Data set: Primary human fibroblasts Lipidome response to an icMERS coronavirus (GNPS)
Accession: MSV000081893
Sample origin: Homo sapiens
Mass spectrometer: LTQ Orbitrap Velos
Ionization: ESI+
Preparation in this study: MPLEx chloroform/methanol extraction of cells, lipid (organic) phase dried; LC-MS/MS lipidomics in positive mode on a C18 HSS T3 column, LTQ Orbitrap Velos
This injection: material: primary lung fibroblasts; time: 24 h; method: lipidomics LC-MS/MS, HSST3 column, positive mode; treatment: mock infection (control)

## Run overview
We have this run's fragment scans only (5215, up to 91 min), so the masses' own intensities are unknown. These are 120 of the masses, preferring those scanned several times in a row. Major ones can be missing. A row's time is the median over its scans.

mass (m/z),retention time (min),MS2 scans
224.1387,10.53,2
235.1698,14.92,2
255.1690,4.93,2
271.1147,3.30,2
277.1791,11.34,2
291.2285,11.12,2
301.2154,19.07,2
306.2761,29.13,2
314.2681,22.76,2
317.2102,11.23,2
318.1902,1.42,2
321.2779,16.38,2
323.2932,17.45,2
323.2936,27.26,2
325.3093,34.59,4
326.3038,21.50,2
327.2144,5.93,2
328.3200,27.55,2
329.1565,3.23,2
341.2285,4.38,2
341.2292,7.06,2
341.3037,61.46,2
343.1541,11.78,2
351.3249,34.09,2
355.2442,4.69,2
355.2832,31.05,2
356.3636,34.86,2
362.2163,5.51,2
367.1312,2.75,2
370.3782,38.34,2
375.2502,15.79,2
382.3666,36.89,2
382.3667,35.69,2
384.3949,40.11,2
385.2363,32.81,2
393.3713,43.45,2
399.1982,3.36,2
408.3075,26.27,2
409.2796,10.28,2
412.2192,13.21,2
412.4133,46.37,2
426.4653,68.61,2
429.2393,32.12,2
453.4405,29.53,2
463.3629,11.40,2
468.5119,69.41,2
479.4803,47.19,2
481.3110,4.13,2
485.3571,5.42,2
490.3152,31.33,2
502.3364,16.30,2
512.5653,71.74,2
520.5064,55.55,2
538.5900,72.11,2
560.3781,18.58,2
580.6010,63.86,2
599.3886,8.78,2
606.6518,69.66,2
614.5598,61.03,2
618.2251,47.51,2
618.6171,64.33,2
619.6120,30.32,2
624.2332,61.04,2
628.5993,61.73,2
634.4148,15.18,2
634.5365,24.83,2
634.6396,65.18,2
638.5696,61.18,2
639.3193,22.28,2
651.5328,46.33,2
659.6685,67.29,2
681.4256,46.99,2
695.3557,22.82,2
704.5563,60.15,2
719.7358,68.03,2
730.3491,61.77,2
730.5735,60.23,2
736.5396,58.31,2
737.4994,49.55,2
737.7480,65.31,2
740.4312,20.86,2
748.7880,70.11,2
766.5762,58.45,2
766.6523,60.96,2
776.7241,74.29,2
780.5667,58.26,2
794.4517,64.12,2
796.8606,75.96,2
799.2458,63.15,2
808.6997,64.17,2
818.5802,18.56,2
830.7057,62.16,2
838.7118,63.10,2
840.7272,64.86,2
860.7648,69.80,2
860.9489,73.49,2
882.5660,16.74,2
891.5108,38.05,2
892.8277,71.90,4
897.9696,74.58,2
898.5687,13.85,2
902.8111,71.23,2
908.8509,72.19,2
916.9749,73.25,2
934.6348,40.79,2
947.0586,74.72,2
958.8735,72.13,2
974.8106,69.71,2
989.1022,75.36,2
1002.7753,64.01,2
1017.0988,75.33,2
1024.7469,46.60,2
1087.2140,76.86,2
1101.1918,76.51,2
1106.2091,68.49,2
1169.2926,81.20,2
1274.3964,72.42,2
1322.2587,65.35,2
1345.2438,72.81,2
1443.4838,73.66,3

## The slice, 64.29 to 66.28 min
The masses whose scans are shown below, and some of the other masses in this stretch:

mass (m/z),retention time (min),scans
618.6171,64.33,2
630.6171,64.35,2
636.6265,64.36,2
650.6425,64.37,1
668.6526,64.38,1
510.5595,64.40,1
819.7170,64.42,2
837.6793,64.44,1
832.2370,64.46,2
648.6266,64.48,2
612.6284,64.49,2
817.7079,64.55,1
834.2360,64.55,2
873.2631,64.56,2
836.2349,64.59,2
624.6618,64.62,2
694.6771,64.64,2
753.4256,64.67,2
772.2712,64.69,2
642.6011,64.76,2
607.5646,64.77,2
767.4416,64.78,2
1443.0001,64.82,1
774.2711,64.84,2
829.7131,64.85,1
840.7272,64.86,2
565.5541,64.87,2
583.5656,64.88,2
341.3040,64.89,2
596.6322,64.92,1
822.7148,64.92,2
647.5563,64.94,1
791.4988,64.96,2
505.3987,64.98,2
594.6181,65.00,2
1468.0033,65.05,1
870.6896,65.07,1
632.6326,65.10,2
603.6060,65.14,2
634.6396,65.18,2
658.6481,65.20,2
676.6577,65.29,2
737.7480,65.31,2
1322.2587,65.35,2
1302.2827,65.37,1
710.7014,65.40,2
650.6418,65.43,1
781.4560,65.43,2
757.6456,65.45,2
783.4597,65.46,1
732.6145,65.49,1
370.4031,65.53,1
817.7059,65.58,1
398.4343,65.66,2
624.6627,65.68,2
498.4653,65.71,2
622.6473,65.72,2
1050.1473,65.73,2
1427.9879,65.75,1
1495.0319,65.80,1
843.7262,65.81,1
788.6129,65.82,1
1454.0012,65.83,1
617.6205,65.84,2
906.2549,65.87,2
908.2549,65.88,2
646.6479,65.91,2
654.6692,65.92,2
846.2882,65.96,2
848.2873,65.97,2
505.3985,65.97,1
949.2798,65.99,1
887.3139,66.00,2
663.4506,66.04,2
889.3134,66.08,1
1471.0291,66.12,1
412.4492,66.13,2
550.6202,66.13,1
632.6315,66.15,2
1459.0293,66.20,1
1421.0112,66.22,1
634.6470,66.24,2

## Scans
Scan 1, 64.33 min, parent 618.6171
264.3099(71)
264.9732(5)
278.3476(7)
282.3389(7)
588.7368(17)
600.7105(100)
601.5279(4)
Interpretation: The ion is C41H80NO2+. This scan alone may not settle the call. Much of the strong signal is not assigned to this ion.

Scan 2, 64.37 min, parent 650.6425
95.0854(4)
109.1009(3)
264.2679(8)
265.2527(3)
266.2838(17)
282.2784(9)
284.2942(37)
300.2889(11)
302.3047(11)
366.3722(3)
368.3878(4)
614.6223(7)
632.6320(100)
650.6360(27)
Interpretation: The ion is C42H84NO3+. Estimated probability 1.00. Likely class: Sphingolipids.
Peaks:
  m/z 95.0854 C7H11+
  m/z 264.2679 C18H34N+
  m/z 266.2838 C18H36N+
  m/z 282.2784 C18H36NO+
  m/z 284.2942 C18H38NO+
  m/z 300.2889 C18H38NO2+
  m/z 302.3047 C18H40NO2+
  m/z 614.6223 C42H80NO+
  m/z 632.6320 C42H82NO2+
  m/z 650.6360 precursor

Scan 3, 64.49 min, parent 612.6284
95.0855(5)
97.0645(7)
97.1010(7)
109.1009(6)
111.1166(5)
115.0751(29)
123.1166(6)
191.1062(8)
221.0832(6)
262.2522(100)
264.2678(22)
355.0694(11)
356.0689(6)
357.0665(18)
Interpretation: Candidate ion formulas, none certain: C39H82NO3+ 0.64. Top candidate: [M+H]+ of C39H81NO3. Under C39H82NO3+: fragment formulas: 264.2678 C18H34N+, 262.2522 C18H32N+, 123.1166 C9H15+, 115.0751 C6H11O2+, 111.1166 C8H15+, 109.1009 C8H13+, 97.1010 C7H13+, 97.0645 C6H9O+, 95.0855 C7H11+.

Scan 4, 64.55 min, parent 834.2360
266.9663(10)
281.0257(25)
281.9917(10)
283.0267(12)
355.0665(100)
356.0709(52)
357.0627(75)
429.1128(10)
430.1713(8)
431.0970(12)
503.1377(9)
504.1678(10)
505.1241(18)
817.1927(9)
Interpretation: Likely siloxane background ion. This scan alone may not settle the call. Estimated probability 0.93.

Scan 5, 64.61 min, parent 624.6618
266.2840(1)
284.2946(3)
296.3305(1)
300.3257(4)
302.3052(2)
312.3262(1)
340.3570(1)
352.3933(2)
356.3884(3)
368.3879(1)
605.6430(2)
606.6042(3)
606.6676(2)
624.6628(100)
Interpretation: Likely inorganic or metal-containing ion. This scan alone may not settle the call. Estimated probability 0.78.

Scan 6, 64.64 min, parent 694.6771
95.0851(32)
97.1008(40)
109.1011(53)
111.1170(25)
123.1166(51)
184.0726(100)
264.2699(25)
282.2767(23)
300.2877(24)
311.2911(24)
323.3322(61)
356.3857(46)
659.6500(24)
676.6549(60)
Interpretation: By mass alone: 123.1166 C9H15+, 111.1170 C8H15+, 109.1011 C8H13+, 97.1008 C7H13+, 95.0851 C7H11+.

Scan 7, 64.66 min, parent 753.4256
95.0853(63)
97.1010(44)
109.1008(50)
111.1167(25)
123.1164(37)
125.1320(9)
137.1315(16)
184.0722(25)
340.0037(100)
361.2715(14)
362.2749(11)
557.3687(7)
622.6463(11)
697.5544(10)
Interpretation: By mass alone: 137.1315 C10H17+, 125.1320 C9H17+, 123.1164 C9H15+, 111.1167 C8H15+, 109.1008 C8H13+, 97.1010 C7H13+, 95.0853 C7H11+.

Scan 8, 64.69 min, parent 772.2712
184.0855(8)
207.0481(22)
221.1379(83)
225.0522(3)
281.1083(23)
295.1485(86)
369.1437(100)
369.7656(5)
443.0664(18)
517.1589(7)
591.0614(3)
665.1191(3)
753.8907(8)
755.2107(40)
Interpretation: Likely siloxane background ion. This scan alone may not settle the call. Estimated probability 0.93.

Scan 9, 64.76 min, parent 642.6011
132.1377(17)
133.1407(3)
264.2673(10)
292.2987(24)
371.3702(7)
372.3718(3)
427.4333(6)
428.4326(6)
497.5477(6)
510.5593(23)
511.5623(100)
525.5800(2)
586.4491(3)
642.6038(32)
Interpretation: Best ion formula, uncertain: C39H80NO5+.

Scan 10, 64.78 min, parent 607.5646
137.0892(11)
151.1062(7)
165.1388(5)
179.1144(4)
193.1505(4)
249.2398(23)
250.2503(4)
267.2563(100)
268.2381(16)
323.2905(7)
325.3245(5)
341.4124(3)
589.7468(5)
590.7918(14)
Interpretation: The ion is C39H75O4+. This scan alone may not settle the call.

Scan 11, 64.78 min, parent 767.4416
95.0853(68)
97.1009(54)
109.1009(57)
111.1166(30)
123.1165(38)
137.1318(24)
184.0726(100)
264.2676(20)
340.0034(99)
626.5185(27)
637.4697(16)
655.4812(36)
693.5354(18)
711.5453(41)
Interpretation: By mass alone: 137.1318 C10H17+, 123.1165 C9H15+, 111.1166 C8H15+, 109.1009 C8H13+, 97.1009 C7H13+, 95.0853 C7H11+.

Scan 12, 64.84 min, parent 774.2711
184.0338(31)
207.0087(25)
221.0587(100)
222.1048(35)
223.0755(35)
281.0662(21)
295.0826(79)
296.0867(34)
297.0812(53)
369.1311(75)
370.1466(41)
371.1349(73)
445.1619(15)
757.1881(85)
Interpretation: Likely siloxane background ion. This scan alone may not settle the call. Estimated probability 0.93.

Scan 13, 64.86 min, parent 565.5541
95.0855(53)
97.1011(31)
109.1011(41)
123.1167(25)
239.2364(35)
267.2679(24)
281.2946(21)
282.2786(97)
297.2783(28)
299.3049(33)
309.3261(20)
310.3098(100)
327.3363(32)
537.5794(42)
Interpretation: By mass alone: 123.1167 C9H15+, 109.1011 C8H13+, 97.1011 C7H13+, 95.0855 C7H11+.

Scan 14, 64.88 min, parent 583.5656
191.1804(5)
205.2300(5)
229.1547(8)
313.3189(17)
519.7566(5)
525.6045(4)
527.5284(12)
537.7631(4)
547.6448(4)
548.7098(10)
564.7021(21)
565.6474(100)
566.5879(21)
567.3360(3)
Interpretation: Likely inorganic or metal-containing ion. Estimated probability 0.65.

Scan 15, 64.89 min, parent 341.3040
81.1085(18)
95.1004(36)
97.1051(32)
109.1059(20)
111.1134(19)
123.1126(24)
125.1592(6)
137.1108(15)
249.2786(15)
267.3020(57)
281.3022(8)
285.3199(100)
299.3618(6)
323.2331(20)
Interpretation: The ion is C21H41O3+. This scan alone may not settle the call. Much of the strong signal is not assigned to this ion.

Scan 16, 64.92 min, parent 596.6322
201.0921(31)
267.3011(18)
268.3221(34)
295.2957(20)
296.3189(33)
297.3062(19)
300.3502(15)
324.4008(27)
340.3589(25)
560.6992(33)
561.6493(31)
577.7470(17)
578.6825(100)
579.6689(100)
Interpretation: Best ion formula, uncertain: C39H82NO2+.

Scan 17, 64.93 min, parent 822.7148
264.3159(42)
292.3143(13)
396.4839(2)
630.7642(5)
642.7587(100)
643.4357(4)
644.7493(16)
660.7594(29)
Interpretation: The ion is C50H96NO7+. This scan alone may not settle the call. Much of the strong signal is not assigned to this ion.

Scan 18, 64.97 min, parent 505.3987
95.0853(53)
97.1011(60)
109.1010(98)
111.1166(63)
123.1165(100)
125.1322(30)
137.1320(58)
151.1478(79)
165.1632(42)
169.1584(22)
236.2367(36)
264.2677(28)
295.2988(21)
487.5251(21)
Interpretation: Candidate ion formulas, none certain: C30H53N2O4+ 0.77. Top candidate: [M+H]+ of C30H52N2O4. Under C30H53N2O4+: fragments: 295.2988 C20H39O+, 264.2677 C18H34N+, 236.2367 C16H30N+, 169.1584 C11H21O+, 165.1632 C12H21+, 151.1478 C11H19+, 137.1320 C10H17+, 125.1322 C9H17+, 123.1165 C9H15+, 111.1166 C8H15+, 109.1010 C8H13+, 97.1011 C7H13+, 95.0853 C7H11+.

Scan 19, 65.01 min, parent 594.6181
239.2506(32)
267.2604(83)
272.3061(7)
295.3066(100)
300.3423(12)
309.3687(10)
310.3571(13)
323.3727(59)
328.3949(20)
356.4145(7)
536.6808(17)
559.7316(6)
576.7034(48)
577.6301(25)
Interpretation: Best ion formula, uncertain: C39H80NO2+. This scan alone may not settle the call. Much of the strong signal is not assigned to this ion.

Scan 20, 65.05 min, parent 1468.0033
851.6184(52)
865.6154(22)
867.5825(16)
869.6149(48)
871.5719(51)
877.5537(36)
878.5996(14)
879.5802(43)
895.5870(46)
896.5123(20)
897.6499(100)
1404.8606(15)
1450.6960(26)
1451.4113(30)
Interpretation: Best ion formula, uncertain: C81H146NO17P2+. The selected precursor is its M+1 isotope peak.

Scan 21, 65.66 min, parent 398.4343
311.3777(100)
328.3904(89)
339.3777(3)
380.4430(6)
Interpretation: Best ion formula, uncertain: C26H56NO+. This scan alone may not settle the call. Much of the strong signal is not assigned to this ion.

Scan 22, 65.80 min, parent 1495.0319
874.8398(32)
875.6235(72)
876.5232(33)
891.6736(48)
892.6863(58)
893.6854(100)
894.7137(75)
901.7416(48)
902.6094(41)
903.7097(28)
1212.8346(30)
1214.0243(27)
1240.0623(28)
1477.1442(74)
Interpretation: Best ion formula, uncertain: C83H150NO17P2+. Much of the strong signal is not assigned to this ion.

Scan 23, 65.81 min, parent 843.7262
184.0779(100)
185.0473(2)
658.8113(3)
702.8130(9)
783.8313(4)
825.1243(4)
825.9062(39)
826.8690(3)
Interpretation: The ion is C49H100N2O6P+. Much of the strong signal is not assigned to this ion.

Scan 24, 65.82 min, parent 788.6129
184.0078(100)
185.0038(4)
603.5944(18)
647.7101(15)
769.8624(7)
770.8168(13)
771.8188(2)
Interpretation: Best ion formula, uncertain: C44H87NO8P+. This scan alone may not settle the call.

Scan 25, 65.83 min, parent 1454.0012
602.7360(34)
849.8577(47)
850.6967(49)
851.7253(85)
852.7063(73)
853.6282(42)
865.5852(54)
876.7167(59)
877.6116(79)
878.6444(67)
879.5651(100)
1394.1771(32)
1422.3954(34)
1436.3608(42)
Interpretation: Best ion formula, uncertain: C81H147O17P2+. This ion alone may not settle the call. Much of the strong signal is not assigned to this ion.

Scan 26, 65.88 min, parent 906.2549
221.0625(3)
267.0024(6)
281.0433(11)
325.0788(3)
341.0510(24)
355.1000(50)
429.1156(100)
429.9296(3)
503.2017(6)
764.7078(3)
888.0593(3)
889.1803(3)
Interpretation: Likely siloxane background ion. This scan alone may not settle the call. Estimated probability 0.93.

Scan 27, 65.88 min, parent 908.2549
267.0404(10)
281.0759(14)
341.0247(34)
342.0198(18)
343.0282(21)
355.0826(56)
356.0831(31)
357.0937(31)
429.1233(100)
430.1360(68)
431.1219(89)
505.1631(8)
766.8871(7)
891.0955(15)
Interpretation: Likely siloxane background ion. This scan alone may not settle the call. Estimated probability 0.93.

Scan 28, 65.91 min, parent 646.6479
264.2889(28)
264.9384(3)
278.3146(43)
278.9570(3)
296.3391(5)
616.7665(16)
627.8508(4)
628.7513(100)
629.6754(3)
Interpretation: The ion is C43H84NO2+. This scan alone may not settle the call. Much of the strong signal is not assigned to this ion.

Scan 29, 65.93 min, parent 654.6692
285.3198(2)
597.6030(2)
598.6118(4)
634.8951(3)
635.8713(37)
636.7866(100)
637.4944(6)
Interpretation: Likely inorganic or metal-containing ion. This scan alone may not settle the call. Estimated probability 0.78.

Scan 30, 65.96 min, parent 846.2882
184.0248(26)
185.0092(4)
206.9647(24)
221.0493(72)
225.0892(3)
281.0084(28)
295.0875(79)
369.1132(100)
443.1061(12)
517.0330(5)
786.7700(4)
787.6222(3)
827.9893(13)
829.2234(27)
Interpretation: Likely siloxane background ion. This scan alone may not settle the call. Estimated probability 0.93.

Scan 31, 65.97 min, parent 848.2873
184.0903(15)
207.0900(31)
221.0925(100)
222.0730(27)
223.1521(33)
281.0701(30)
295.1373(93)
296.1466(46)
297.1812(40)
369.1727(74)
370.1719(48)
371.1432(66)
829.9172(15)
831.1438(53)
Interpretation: Likely siloxane background ion. This scan alone may not settle the call. Estimated probability 0.93.

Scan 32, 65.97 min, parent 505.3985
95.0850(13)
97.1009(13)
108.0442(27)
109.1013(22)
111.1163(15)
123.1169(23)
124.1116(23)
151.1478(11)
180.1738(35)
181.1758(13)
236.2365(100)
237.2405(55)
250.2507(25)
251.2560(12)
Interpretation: By mass alone: 151.1478 C11H19+, 124.1116 C8H14N+, 123.1169 C9H15+, 111.1163 C8H15+, 109.1013 C8H13+, 108.0442 C6H6NO+, 97.1009 C7H13+, 95.0850 C7H11+.

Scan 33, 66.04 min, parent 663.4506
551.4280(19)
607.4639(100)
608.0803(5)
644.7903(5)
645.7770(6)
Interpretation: Likely Tris(2,4-di-tert-butylphenyl)phosphate, CC(C)(C)c1ccc(OP(=O)(Oc2ccc(C(C)(C)C)cc2C(C)(C)C)Oc2ccc(C(C)(C)C)cc2C(C)(C)C)c(C(C)(C)C)c1 (C42H63O4P, [M+H]+). This scan alone may not settle the call. Estimated probability 0.74.
Chance of each structure for C42H63O4P [M+H]+:
  Tris(2,4-di-tert-butylphenyl)phosphate, CC(C)(C)c1ccc(OP(=O)(Oc2ccc(C(C)(C)C)cc2C(C)(C)C)Oc2ccc(C(C)(C)C)cc2C(C)(C)C)c(C(C)(C)C)c1, p=0.74
  tris(3,5-ditert-butylphenyl) phosphate, CC(C)(C)c1cc(OP(=O)(Oc2cc(C(C)(C)C)cc(C(C)(C)C)c2)Oc2cc(C(C)(C)C)cc(C(C)(C)C)c2)cc(C(C)(C)C)c1, p=0.04
  none of these, p=0.22

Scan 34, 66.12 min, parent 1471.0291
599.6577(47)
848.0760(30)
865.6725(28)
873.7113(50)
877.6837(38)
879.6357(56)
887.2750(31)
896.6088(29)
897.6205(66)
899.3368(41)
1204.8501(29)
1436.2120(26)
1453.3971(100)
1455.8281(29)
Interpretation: Best ion formula, uncertain: C81H150NO17P2+. Much of the strong signal is not assigned to this ion.

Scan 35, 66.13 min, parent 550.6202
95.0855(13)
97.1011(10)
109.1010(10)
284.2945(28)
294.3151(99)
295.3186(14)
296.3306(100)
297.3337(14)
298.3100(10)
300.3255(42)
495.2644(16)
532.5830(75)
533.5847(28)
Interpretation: By mass alone: 109.1010 C8H13+, 97.1011 C7H13+, 95.0855 C7H11+.

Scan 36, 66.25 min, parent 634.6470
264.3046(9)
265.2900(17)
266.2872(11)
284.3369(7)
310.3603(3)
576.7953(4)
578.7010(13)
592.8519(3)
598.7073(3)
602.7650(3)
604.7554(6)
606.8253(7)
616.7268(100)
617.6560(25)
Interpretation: Best ion formula, uncertain: C42H84NO2+.

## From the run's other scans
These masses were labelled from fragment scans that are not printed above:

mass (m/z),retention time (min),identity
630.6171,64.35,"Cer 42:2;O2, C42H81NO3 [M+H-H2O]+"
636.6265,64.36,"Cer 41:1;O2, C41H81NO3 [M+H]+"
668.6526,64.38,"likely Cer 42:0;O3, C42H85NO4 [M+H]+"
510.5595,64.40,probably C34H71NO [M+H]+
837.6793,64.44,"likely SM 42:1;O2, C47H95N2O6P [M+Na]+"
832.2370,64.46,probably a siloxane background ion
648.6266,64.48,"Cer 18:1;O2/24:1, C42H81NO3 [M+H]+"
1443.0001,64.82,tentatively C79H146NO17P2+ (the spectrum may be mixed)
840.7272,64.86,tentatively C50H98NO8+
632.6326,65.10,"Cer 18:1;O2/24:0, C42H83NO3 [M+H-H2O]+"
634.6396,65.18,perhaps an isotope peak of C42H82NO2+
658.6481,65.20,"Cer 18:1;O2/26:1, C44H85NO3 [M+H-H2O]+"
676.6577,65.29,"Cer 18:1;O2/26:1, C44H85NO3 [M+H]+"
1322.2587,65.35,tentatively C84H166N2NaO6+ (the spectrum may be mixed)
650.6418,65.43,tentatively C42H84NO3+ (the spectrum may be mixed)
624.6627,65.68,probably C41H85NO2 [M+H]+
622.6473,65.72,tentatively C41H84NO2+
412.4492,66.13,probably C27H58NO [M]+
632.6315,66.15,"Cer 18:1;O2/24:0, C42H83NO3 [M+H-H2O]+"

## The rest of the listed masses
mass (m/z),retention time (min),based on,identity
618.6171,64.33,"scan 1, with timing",probably [M+H-H2O]+ of the molecule that gives 636.6265 (Cer 41:1;O2)
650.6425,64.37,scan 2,C42H84NO3+
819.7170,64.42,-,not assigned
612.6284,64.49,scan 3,not assigned
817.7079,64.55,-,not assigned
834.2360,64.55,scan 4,probably a siloxane background ion
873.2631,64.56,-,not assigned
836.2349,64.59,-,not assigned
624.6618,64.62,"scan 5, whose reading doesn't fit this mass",not assigned
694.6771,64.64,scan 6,not assigned
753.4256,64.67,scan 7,not assigned
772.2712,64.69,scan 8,probably a siloxane background ion
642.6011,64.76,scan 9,tentatively C39H80NO5+
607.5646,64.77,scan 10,probably C39H75O4+
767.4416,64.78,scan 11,not assigned
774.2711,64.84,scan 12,probably a siloxane background ion
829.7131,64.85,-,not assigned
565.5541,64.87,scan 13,not assigned
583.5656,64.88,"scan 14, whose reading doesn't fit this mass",not assigned
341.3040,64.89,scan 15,probably C21H41O3+ (the spectrum may be mixed)
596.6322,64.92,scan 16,tentatively C39H82NO2+
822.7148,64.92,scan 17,probably C50H96NO7+ (the spectrum may be mixed)
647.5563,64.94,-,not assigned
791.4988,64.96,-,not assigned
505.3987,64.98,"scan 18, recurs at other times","not assigned (perhaps background, or a peak's tail)"
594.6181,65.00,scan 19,tentatively C39H80NO2+ (the spectrum may be mixed)
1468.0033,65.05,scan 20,perhaps an isotope peak of C81H146NO17P2+
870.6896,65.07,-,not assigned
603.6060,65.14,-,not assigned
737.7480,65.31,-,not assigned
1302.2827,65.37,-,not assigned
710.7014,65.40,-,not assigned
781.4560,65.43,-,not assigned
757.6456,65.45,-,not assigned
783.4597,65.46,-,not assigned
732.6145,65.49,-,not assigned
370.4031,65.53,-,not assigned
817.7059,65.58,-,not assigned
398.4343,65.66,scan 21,tentatively C26H56NO+ (the spectrum may be mixed)
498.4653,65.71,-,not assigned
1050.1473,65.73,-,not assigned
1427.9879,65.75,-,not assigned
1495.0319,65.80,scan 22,tentatively C83H150NO17P2+ (the spectrum may be mixed)
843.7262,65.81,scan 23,probably C49H100N2O6P+ (the spectrum may be mixed)
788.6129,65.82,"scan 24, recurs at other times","tentatively C44H87NO8P+ (perhaps background, or a peak's tail)"
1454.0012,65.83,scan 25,tentatively C81H147O17P2+ (the spectrum may be mixed)
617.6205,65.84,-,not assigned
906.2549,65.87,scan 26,probably a siloxane background ion
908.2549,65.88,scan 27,probably a siloxane background ion
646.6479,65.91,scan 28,probably C43H84NO2+ (the spectrum may be mixed)
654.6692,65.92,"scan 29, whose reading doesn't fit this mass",not assigned
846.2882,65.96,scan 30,probably a siloxane background ion
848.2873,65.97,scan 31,probably a siloxane background ion
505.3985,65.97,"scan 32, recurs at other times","not assigned (perhaps background, or a peak's tail)"
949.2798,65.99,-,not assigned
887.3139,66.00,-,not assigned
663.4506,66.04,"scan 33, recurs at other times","likely Tris(2,4-di-tert-butylphenyl)phosphate, C42H63O4P [M+H]+, usually a lab contaminant (perhaps background, or a peak's tail)"
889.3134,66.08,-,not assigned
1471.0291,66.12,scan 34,tentatively C81H150NO17P2+ (the spectrum may be mixed)
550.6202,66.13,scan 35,not assigned
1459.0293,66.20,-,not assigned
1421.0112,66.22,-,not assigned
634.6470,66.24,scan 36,tentatively C42H84NO2+

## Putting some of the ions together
- At 64.36 min, 2 masses probably come from one molecule, Cer 41:1;O2 (C41H81NO3): 636.6265 [M+H]+ and 618.6171 [M+H-H2O]+.